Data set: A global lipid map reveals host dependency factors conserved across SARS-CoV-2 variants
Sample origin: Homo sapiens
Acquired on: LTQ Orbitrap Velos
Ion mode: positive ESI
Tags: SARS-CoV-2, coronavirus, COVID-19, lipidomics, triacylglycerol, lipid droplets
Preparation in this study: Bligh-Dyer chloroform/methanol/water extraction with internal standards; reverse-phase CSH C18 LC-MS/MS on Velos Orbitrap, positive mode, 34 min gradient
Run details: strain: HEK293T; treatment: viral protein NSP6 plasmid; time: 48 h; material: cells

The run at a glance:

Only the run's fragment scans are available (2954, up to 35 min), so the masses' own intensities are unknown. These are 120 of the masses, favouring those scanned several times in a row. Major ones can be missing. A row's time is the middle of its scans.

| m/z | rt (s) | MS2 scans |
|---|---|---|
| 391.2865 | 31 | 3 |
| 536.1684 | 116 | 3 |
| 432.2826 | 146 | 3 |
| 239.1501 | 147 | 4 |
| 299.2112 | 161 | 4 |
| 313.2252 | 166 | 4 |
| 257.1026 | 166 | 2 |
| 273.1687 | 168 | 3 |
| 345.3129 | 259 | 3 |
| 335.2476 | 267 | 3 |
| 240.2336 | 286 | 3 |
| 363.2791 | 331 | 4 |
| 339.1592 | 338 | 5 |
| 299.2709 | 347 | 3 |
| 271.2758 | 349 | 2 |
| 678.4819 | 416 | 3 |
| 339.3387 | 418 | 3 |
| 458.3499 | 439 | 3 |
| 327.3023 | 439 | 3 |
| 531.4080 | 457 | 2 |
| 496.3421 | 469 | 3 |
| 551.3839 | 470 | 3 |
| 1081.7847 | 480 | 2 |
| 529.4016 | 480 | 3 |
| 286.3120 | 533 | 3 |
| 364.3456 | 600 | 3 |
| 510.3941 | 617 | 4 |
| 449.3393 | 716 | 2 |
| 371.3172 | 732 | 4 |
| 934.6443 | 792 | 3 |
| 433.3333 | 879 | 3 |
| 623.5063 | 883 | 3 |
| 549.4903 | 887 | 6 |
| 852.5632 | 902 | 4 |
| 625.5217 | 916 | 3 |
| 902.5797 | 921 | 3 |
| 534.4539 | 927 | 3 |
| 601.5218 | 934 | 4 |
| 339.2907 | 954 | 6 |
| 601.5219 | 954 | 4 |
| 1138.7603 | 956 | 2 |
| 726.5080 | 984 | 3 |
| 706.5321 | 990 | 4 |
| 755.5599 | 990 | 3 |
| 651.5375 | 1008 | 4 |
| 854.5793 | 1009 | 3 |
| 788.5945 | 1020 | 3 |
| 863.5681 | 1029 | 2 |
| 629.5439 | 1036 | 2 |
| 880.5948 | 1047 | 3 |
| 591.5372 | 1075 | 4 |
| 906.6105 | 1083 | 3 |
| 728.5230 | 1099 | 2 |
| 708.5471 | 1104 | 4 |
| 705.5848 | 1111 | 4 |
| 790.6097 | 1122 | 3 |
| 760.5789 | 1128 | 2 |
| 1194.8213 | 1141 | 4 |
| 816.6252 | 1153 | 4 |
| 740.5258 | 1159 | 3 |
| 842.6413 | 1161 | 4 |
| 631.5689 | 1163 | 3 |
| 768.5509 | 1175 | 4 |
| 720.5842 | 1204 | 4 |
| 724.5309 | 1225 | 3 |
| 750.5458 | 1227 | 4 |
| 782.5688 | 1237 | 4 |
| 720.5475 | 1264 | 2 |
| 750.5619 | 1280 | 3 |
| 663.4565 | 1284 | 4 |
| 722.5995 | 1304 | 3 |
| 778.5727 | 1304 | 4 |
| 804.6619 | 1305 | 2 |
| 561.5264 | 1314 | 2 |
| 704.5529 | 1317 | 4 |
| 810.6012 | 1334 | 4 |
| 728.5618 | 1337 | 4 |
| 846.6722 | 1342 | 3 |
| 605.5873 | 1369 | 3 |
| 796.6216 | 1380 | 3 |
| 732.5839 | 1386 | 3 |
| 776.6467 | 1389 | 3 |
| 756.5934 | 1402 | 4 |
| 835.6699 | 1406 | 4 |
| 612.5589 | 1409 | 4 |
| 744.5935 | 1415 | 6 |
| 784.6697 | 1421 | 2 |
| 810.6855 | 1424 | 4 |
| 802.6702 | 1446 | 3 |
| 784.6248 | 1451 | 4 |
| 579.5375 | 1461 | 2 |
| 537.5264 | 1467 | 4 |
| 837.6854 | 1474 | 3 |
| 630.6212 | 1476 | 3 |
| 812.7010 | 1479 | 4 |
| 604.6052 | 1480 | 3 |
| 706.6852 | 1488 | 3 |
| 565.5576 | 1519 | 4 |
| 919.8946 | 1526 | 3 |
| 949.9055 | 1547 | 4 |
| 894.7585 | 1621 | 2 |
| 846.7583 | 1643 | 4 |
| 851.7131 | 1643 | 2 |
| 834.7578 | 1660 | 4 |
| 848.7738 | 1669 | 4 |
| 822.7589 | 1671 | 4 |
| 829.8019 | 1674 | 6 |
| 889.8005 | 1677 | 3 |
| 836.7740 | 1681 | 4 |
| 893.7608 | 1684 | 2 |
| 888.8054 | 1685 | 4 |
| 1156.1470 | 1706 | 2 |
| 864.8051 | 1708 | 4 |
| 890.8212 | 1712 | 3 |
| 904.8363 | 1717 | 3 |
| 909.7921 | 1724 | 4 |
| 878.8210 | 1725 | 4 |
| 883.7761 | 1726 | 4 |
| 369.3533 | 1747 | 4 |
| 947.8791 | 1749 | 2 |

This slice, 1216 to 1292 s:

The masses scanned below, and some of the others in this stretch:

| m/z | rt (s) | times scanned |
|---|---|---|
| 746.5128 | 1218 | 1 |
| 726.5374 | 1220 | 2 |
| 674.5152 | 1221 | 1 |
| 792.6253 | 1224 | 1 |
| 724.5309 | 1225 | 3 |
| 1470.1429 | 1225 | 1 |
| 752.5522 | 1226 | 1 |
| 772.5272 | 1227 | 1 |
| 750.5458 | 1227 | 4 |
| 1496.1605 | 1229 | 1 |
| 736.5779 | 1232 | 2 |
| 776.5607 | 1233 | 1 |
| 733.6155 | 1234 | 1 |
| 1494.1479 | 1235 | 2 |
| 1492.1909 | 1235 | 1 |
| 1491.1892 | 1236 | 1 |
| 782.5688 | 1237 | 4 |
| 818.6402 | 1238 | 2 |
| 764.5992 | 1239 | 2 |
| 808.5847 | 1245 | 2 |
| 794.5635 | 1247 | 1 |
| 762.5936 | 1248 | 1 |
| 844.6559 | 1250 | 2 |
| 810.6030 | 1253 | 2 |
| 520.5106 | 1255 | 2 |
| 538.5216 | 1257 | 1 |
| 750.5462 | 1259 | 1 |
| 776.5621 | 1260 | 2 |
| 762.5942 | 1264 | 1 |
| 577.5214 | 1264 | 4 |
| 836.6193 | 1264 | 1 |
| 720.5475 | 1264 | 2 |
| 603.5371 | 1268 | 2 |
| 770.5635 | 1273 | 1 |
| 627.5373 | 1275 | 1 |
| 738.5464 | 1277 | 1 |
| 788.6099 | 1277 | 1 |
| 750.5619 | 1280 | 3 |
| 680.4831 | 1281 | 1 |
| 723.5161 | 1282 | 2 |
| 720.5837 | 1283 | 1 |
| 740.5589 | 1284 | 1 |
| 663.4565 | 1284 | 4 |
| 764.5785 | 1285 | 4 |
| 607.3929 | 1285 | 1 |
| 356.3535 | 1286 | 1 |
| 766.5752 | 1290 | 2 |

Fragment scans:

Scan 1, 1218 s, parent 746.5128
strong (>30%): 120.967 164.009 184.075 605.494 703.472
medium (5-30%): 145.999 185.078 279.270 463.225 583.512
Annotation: Tentative composition C41H74NNaO7P+. This scan alone may not settle the call. Estimated probability 0.71.
Peaks: m/z 703.472 C39H69NaO7P+ | m/z 583.512 C39H67O3+ | m/z 463.225 C23H37NaO6P+ | m/z 279.270 C19H35O+ | m/z 164.009 C2H8NNaO4P+ | m/z 145.999 C2H6NNaO3P+

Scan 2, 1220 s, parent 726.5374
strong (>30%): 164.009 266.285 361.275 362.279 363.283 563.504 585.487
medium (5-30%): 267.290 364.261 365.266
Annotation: Tentative composition C41H75NO7P+. What was isolated is the M+2 isotope of that ion.

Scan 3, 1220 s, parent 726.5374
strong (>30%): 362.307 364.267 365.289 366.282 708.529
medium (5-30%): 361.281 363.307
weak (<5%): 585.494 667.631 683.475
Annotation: Tentative composition C41H75NO7P+. What was isolated is the M+2 isotope of that ion.

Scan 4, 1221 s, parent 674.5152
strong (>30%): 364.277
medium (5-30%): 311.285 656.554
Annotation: Tentative composition C37H73NO7P+. This scan alone may not settle the call. Estimated probability 0.78.

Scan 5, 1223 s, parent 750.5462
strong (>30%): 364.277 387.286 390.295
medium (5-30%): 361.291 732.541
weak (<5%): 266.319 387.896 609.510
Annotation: The ion is C43H77NO7P+.

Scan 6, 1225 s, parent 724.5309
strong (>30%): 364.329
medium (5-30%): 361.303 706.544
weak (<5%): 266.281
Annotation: Tentative composition C41H75NO7P+.

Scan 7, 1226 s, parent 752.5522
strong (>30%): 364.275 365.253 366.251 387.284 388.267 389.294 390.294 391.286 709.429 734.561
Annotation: Tentative composition C43H77NO7P+. What was isolated is the M+2 isotope of that ion.

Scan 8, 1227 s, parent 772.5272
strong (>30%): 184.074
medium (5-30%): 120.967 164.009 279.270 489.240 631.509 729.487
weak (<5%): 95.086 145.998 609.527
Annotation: Tentative composition C43H76NNaO7P+. Estimated probability 0.76.
Peaks: m/z 729.487 C41H71NaO7P+ | m/z 489.240 C25H39NaO6P+ | m/z 279.270 C19H35O+ | m/z 164.009 C2H8NNaO4P+ | m/z 145.998 C2H6NNaO3P+

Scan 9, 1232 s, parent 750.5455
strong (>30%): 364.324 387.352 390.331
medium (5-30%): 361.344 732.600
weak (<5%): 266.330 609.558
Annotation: Tentative composition C43H77NO7P+. This scan alone may not settle the call.

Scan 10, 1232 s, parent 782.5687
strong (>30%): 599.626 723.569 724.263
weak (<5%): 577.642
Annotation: Likely the lipid PC O-34:2;O (C42H82NO8P, [M+Na]+). This scan alone may not settle the call. Estimated probability 0.74.
Peaks: m/z 723.569 C41H81NaO6P+

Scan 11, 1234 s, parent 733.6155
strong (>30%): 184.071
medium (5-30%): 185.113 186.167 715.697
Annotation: Tentative composition C41H84N2O6P+. What was isolated is the M+2 isotope of that ion.

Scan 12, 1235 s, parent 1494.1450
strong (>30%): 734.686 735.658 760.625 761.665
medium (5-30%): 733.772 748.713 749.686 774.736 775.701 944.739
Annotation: Tentative composition C80H164N2NaO16P2+. This ion alone may not settle the call. Some main peaks are unassigned, so the spectrum may be mixed.

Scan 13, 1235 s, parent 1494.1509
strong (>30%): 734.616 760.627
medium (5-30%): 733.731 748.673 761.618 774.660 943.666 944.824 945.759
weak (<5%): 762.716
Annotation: Tentative composition C80H164N2NaO16P2+. This ion alone may not settle the call. Some main peaks are unassigned, so the spectrum may be mixed.

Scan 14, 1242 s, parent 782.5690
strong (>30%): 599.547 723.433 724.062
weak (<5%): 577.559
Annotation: The ion is C42H82NNaO8P+. This scan alone may not settle the call. Some main peaks are unassigned, so the spectrum may be mixed.

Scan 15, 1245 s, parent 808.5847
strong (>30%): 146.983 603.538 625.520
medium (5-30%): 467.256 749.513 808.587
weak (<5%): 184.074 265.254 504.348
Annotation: The ion is C44H84NNaO8P+. Estimated probability 0.95.
Peaks: m/z 808.587 precursor | m/z 749.513 C41H75NaO8P+ | m/z 603.538 C39H71O4+ | m/z 467.256 C23H41NaO6P+ | m/z 265.254 C18H33O+ | m/z 146.983 C2H5NaO4P+

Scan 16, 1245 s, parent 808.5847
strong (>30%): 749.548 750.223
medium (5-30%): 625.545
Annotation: The ion is C44H84NNaO8P+. This scan alone may not settle the call. Estimated probability 0.93.
Peaks: m/z 749.548 C42H79NaO7P+

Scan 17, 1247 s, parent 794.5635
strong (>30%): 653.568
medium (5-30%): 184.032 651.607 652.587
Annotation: Tentative composition C45H79NO8P+. What was isolated is the M+2 isotope of that ion.

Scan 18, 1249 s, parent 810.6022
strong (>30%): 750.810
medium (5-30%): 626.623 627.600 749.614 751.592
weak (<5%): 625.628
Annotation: Tentative composition C46H85NO8P+. Some main peaks are unassigned, so the spectrum may be mixed.

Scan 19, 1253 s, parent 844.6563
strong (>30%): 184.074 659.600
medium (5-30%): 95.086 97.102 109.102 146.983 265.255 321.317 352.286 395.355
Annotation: Low-mass fragments fit 109.102 C8H13+, 97.102 C7H13+, 95.086 C7H11+. No confident formula. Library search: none.

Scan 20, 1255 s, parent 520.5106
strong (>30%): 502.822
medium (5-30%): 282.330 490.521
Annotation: Reads as inorganic or metal-containing ion. Estimated probability 0.65.

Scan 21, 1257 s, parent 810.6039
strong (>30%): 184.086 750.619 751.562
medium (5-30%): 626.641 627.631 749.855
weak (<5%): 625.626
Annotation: Likely formula C46H84NO8P ([M+H]+, ion C46H85NO8P+). This scan alone may not settle the call. Estimated probability 0.80.

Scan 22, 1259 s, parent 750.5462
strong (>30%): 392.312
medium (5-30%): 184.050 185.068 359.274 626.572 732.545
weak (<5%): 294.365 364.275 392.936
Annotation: Tentative composition C43H77NO7P+. This scan alone may not settle the call.

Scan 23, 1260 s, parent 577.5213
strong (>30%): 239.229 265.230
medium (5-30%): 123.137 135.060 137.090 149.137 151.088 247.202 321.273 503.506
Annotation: Tentative composition C37H69O4+. Some main peaks are unassigned, so the spectrum may be mixed.

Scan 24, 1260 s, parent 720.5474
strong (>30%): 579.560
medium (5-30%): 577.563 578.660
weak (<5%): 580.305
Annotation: Tentative composition C39H77NO8P+. What was isolated is the M+2 isotope of that ion. Estimated probability 0.57.

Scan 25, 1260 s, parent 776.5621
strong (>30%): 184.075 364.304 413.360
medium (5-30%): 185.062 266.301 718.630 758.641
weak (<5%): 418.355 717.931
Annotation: Tentative composition C45H79NO7P+. This scan alone may not settle the call.

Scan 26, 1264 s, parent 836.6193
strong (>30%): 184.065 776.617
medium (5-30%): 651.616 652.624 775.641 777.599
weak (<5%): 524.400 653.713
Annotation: Tentative composition C48H87NO8P+. This scan alone may not settle the call. Estimated probability 0.72.

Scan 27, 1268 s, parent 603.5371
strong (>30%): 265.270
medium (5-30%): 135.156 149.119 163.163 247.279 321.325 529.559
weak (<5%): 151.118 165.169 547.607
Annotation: The ion is C39H71O4+. This scan alone may not settle the call. Some main peaks are unassigned, so the spectrum may be mixed.

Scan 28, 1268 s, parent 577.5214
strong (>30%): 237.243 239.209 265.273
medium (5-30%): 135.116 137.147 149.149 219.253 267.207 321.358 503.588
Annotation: Tentative composition C37H69O4+. Some main peaks are unassigned, so the spectrum may be mixed.

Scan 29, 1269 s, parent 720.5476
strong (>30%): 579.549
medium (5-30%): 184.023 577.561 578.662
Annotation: Tentative composition C39H77NO8P+. What was isolated is the M+2 isotope of that ion.

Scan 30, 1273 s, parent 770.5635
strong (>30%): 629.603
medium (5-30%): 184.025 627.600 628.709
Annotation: Tentative composition C43H79NO8P+. What was isolated is the M+2 isotope of that ion.

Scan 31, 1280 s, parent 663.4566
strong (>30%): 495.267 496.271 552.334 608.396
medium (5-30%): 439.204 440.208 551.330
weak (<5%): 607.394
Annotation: Likely Tris(2,4-di-tert-butylphenyl)phosphate, CC(C)(C)c1ccc(OP(=O)(Oc2ccc(C(C)(C)C)cc2C(C)(C)C)Oc2ccc(C(C)(C)C)cc2C(C)(C)C)c(C(C)(C)C)c1 (C42H63O4P, [M+H]+).

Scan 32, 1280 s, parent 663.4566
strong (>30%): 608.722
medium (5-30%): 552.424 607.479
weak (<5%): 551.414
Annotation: The ion is C42H64O4P+. This scan alone may not settle the call. Some main peaks are unassigned, so the spectrum may be mixed.

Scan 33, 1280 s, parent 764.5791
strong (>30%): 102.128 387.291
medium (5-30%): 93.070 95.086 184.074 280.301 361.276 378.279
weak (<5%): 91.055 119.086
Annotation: Low-mass fragments fit 102.128 C6H16N+, 95.086 C7H11+, 93.070 C7H9+. No confident formula. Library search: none.

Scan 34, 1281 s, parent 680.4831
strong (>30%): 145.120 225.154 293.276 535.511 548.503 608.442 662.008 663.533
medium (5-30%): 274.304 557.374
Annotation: The ion is C42H67NO4P+. This ion alone may not settle the call.

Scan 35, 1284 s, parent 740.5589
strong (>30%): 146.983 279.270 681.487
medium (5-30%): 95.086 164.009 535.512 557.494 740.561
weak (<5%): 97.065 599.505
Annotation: Likely formula C40H80NO7P ([M+Na]+, ion C40H80NNaO7P+). Estimated probability 0.88.
Peaks: m/z 740.561 precursor | m/z 681.487 C37H71NaO7P+ | m/z 557.494 C35H66NaO3+ | m/z 535.512 C35H67O3+ | m/z 279.270 C19H35O+ | m/z 164.009 C2H8NNaO4P+ | m/z 146.983 C2H5NaO4P+ | m/z 97.065 C6H9O+ | m/z 95.086 C7H11+

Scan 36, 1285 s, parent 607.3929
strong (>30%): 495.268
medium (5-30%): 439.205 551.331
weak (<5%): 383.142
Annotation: Likely formula C38H55O4P ([M+H]+, ion C38H56O4P+). Estimated probability 0.88. Class: Organic phosphoric acids and derivatives.
Candidates for C38H55O4P [M+H]+, with the chance of each: CC(C)(C)c1ccc(OP(=O)(Oc2ccc(C(C)(C)C)cc2C(C)(C)C)Oc2ccc(C(C)(C)C)cc2C(C)(C)C)cc1 (in silico) 16% | (2-tert-butylphenyl) bis(2,4-ditert-butylphenyl) phosphate, CC(C)(C)c1ccc(OP(=O)(Oc2ccccc2C(C)(C)C)Oc2ccc(C(C)(C)C)cc2C(C)(C)C)c(C(C)(C)C)c1 4% | none of these 80%
Peaks: m/z 551.331 C34H48O4P+ | m/z 495.268 C30H40O4P+ | m/z 439.205 C26H32O4P+

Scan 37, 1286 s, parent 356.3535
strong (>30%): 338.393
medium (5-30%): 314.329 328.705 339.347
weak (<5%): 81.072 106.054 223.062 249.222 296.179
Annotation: Tentative composition C22H46NO2+. Some main peaks are unassigned, so the spectrum may be mixed.

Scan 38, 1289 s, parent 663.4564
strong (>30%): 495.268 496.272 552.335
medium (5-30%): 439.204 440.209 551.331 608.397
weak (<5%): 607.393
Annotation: Likely Tris(2,4-di-tert-butylphenyl)phosphate, CC(C)(C)c1ccc(OP(=O)(Oc2ccc(C(C)(C)C)cc2C(C)(C)C)Oc2ccc(C(C)(C)C)cc2C(C)(C)C)c(C(C)(C)C)c1 (C42H63O4P, [M+H]+).

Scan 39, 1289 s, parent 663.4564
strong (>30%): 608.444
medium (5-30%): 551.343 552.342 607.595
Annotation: The ion is C42H64O4P+. This scan alone may not settle the call. Some main peaks are unassigned, so the spectrum may be mixed.

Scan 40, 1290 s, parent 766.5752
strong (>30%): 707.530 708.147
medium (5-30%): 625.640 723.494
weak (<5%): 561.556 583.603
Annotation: Tentative composition C44H81NO7P+. This scan alone may not settle the call. Some main peaks are unassigned, so the spectrum may be mixed.

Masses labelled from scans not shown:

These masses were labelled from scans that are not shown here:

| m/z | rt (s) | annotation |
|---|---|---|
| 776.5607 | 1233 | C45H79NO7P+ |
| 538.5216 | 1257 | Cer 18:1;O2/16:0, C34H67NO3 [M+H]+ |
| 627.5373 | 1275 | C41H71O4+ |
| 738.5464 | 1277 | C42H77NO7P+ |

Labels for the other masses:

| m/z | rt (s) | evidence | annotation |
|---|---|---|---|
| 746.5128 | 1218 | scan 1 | tentatively C41H74NNaO7P+ |
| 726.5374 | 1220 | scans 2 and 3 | perhaps an isotope peak of C41H75NO7P+ |
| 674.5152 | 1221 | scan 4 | tentatively C37H73NO7P+ |
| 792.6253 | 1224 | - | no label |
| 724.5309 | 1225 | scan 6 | tentatively C41H75NO7P+ |
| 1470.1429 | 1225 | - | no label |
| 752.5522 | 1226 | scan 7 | perhaps an isotope peak of C43H77NO7P+ |
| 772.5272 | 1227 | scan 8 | tentatively C43H76NNaO7P+ |
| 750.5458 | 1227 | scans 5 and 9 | probably C43H77NO7P+ |
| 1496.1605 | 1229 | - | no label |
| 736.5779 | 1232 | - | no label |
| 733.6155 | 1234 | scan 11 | perhaps an isotope peak of C41H84N2O6P+ |
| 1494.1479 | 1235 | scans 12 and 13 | tentatively C80H164N2NaO16P2+ (the spectrum may be mixed) |
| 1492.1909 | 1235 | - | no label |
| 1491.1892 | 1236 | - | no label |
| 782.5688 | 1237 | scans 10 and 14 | likely PC O-34:2;O, C42H82NO8P [M+Na]+ |
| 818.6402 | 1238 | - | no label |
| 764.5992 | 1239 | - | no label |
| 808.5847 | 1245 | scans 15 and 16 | C44H84NNaO8P+ |
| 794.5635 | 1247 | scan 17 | perhaps an isotope peak of C45H79NO8P+ |
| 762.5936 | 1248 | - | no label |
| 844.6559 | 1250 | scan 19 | no label |
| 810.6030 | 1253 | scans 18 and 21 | probably C46H84NO8P [M+H]+ |
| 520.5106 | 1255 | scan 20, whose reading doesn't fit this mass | no label |
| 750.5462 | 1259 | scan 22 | tentatively C43H77NO7P+ |
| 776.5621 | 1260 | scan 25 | tentatively C45H79NO7P+ |
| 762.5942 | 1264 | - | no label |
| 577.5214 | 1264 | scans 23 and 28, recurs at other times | tentatively C37H69O4+ (the spectrum may be mixed) (perhaps background, or a peak's tail) |
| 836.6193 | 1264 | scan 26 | tentatively C48H87NO8P+ |
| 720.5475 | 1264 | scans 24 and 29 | perhaps an isotope peak of C39H77NO8P+ |
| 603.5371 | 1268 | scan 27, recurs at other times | probably C39H71O4+ (the spectrum may be mixed) (perhaps background, or a peak's tail) |
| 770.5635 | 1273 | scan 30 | perhaps an isotope peak of C43H79NO8P+ |
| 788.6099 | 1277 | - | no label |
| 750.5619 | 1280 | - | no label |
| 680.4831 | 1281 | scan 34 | probably C42H67NO4P+ |
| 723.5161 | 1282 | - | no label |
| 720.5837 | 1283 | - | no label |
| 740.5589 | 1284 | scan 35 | probably C40H80NO7P [M+Na]+ |
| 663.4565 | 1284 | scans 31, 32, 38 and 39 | likely Tris(2,4-di-tert-butylphenyl)phosphate, C42H63O4P [M+H]+, usually a lab contaminant |
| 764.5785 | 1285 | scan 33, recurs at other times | no label (perhaps background, or a peak's tail) |
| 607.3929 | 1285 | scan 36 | probably C38H55O4P [M+H]+ |
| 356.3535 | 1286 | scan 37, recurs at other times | tentatively C22H46NO2+ (the spectrum may be mixed) (perhaps background, or a peak's tail) |
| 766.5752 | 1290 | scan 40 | tentatively C44H81NO7P+ (the spectrum may be mixed) |